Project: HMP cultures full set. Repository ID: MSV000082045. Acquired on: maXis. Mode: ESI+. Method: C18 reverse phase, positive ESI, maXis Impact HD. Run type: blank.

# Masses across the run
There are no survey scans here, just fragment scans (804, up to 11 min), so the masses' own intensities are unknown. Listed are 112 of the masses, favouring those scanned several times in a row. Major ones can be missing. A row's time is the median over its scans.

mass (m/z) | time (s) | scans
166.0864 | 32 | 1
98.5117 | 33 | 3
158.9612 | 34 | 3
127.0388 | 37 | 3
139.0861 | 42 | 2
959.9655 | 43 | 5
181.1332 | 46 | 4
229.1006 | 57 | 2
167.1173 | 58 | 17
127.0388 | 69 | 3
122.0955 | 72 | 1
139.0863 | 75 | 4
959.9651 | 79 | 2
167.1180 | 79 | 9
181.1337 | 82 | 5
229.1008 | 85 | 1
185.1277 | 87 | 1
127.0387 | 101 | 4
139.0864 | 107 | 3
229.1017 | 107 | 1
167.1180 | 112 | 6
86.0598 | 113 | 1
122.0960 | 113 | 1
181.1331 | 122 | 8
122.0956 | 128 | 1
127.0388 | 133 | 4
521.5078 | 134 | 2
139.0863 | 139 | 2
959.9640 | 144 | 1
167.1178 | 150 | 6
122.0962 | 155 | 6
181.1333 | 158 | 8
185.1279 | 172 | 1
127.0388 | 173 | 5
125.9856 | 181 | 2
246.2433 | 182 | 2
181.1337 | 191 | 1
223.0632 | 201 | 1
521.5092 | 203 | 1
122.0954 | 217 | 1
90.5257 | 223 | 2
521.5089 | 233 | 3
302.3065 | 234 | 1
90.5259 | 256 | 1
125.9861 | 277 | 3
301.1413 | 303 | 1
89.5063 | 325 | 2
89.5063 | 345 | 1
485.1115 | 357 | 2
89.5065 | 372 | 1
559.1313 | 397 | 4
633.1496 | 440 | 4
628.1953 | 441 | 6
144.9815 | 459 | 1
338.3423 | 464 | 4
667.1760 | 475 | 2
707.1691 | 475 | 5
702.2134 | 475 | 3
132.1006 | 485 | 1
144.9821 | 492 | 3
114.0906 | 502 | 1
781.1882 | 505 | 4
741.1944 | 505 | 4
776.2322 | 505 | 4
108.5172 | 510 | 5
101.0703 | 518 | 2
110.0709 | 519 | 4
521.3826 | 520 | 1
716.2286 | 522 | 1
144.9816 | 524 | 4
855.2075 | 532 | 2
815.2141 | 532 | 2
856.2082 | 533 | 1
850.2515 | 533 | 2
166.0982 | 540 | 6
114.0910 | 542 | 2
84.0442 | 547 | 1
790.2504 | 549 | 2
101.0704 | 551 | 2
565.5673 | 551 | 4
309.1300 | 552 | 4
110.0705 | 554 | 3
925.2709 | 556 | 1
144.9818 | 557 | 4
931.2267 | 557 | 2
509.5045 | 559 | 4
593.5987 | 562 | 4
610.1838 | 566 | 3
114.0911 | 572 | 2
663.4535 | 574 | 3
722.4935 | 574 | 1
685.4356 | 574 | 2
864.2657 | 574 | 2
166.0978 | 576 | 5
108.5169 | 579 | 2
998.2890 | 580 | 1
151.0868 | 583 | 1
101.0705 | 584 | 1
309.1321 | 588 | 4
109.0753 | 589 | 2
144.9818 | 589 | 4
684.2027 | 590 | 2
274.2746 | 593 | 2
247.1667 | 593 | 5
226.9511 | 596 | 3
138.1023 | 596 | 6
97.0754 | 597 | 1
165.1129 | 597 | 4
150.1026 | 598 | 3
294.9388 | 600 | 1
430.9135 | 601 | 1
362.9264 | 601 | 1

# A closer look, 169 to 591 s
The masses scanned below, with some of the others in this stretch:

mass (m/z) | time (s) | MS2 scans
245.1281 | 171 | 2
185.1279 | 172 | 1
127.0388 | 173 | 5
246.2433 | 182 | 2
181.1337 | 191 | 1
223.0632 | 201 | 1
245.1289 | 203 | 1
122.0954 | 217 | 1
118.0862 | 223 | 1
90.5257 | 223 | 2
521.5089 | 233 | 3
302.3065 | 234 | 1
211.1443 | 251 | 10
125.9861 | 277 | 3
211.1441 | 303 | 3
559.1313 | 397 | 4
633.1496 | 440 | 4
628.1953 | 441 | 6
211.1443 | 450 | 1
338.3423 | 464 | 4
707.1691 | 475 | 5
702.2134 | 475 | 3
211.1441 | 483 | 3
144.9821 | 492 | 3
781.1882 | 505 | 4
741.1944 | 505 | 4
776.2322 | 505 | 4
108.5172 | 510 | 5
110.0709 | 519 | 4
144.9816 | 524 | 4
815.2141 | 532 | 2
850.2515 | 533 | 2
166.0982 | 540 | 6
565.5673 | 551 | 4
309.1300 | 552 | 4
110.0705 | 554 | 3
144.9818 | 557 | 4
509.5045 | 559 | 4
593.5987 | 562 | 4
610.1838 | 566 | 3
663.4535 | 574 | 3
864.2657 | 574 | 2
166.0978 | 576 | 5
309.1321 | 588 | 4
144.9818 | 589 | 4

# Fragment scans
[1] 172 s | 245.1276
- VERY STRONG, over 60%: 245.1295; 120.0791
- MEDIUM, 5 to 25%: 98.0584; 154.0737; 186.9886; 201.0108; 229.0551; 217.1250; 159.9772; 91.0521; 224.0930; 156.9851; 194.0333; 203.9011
Likely formula C14H16N2O2 ([M+H]+, ion C14H17N2O2+).

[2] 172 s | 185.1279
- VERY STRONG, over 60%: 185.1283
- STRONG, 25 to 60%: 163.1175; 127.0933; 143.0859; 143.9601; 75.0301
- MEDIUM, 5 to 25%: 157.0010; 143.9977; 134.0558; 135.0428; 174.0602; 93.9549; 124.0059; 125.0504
Best ion formula, uncertain: C9H17N2O2+. Much of the strong signal is not assigned to this ion.

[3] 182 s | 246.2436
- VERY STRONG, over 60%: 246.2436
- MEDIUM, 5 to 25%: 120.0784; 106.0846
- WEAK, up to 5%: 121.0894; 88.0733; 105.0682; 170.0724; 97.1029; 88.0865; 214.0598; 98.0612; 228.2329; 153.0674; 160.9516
Ion formula C14H32NO2+; adduct and structure open. This scan alone may not settle the call.

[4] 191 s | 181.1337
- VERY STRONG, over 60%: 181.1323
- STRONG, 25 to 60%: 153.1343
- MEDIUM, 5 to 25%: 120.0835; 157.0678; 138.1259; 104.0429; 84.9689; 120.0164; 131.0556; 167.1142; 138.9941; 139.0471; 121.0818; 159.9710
Best ion formula, uncertain: C10H17N2O+. This scan alone may not settle the call. Much of the strong signal is not assigned to this ion.

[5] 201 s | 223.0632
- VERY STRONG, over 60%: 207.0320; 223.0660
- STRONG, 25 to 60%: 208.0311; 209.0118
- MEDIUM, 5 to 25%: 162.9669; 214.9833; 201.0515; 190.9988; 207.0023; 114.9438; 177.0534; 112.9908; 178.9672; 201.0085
Likely siloxane background ion. This scan alone may not settle the call.

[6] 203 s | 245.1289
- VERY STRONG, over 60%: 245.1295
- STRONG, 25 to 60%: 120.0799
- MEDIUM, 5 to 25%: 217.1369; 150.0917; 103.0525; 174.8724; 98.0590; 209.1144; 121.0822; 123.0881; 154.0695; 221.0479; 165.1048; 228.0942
Likely formula C14H16N2O2 ([M+H]+, ion C14H17N2O2+).

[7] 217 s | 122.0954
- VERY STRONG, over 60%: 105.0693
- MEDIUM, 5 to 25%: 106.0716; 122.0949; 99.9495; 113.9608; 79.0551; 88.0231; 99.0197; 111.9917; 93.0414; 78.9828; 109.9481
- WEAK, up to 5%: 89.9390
Ion formula C8H12N+; adduct and structure open. Class: Benzene and substituted derivatives.
Annotated peaks:
  79.0551 = C6H7+
  105.0693 = C8H9+
  122.0949 = C8H12N+ precursor

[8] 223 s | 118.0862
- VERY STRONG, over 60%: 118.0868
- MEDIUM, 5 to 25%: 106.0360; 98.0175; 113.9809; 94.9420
Best ion formula, uncertain: C5H12NO2+.

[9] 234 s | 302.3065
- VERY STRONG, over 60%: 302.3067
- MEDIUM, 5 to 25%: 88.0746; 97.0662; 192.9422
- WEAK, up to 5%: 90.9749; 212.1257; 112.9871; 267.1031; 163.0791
Best ion formula, uncertain: C18H40NO2+.

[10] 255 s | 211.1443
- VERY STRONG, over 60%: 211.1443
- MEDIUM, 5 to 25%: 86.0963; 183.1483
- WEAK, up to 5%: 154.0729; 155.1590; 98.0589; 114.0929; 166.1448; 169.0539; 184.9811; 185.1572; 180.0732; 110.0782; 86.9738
Ion formula C11H19N2O2+; adduct and structure open. Class: Carboxylic acids and derivatives.
Annotated peaks:
  86.0963 = C5H12N+
  98.0589 = C5H8NO+
  154.0729 = C7H10N2O2+•
  183.1483 = C10H19N2O+
  211.1443 = C11H19N2O2+ precursor
Structure candidates for C11H18N2O2 [M+H]+, most likely first:
  Cyclo(proline-leucine), CC(C)CC1NC(=O)C2CCCN2C1=O: 19%
  CCCCC1NC(=O)C2CCCN2C1=O: 5%
  something else: 76%

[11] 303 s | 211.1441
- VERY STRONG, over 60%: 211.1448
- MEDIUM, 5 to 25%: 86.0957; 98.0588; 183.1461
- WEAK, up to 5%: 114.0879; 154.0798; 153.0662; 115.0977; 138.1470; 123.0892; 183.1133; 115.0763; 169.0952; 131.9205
Ion formula C11H19N2O2+; adduct and structure open.
Annotated peaks:
  86.0957 = C5H12N+
  98.0588 = C5H8NO+
  153.0662 = C7H9N2O2+
  183.1133 = C9H15N2O2+
  211.1448 = C11H19N2O2+ precursor
Structure candidates for C11H18N2O2 [M+H]+, most likely first:
  CCCCC1NC(=O)C2CCCN2C1=O: 10%
  Cyclo(proline-leucine), CC(C)CC1NC(=O)C2CCCN2C1=O: 7%
  something else: 83%

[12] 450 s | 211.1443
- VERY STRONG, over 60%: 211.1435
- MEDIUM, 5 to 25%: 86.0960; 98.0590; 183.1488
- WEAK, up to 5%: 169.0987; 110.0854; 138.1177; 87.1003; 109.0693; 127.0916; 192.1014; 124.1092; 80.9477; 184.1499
Ion formula C11H19N2O2+; adduct and structure open.
Annotated peaks:
  86.0960 = C5H12N+
  98.0590 = C5H8NO+
  183.1488 = C10H19N2O+
  211.1435 = C11H19N2O2+ precursor

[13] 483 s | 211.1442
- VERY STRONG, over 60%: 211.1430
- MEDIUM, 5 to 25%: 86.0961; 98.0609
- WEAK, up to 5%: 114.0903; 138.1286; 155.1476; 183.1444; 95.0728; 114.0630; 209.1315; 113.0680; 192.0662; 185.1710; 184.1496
Ion formula C11H19N2O2+; adduct and structure open.
Annotated peaks:
  86.0961 = C5H12N+
  98.0609 = C5H8NO+
  114.0903 = C6H12NO+
  138.1286 = C9H16N+
  211.1430 = C11H19N2O2+ precursor
Structure candidates for C11H18N2O2 [M+H]+, most likely first:
  CCCCC1NC(=O)C2CCCN2C1=O: 14%
  Cyclo(proline-leucine), CC(C)CC1NC(=O)C2CCCN2C1=O: 14%
  something else: 72%

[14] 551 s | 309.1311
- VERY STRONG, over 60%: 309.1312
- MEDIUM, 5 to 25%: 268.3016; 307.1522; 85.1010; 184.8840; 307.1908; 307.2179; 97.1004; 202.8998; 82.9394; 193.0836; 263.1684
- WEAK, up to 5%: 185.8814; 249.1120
Low-mass fragments fit 97.1004 C7H13+, 85.1010 C6H13+.

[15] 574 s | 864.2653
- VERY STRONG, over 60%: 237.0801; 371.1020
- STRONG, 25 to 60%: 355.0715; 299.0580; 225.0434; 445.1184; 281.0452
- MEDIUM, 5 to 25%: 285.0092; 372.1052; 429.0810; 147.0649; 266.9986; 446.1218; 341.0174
Likely siloxane background ion. This scan alone may not settle the call.

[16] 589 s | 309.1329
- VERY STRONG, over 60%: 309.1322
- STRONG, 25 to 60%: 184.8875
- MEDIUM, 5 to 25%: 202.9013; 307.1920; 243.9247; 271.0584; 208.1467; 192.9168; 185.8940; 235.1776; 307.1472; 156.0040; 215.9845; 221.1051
Not annotated.

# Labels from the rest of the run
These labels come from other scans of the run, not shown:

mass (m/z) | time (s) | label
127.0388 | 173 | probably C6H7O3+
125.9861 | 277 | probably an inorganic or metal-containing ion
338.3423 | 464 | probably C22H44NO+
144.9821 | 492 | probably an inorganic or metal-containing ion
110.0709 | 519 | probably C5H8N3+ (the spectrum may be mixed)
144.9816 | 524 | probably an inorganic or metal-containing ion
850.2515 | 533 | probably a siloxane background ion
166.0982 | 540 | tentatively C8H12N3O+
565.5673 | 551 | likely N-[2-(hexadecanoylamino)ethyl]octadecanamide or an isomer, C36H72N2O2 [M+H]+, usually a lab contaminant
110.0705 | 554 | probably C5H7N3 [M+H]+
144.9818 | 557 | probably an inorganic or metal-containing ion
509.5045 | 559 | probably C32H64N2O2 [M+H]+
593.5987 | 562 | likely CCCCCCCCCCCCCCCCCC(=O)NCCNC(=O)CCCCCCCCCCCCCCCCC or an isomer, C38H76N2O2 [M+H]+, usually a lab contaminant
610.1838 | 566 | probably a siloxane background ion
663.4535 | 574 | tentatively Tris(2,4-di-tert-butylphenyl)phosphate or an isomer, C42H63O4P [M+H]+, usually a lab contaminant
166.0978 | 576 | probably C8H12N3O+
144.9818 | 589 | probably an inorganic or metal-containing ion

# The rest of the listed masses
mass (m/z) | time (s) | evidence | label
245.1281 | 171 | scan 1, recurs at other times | probably C14H16N2O2 [M+H]+ (perhaps background, or a peak's tail)
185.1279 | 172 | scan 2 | tentatively C9H17N2O2+ (the spectrum may be mixed)
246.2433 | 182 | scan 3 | probably C14H32NO2+
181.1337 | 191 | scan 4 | tentatively C10H17N2O+ (the spectrum may be mixed)
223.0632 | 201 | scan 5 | probably a siloxane background ion
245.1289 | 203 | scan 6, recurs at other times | probably C14H16N2O2 [M+H]+ (perhaps background, or a peak's tail)
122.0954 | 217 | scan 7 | C8H12N+
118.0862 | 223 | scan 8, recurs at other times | tentatively C5H12NO2+ (perhaps background, or a peak's tail)
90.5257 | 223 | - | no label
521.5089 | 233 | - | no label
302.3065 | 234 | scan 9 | tentatively C18H40NO2+
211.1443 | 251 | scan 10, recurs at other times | C11H19N2O2+ (perhaps background, or a peak's tail)
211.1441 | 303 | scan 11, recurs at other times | C11H19N2O2+ (perhaps background, or a peak's tail)
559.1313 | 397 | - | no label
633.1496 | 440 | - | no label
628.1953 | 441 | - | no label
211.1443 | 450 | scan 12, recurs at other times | C11H19N2O2+ (perhaps background, or a peak's tail)
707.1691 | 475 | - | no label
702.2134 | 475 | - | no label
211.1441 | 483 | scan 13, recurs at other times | C11H19N2O2+ (perhaps background, or a peak's tail)
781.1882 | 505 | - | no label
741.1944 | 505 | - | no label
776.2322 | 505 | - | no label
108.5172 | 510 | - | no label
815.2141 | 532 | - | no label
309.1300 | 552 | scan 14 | no label
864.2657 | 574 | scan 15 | probably a siloxane background ion
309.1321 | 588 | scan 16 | no label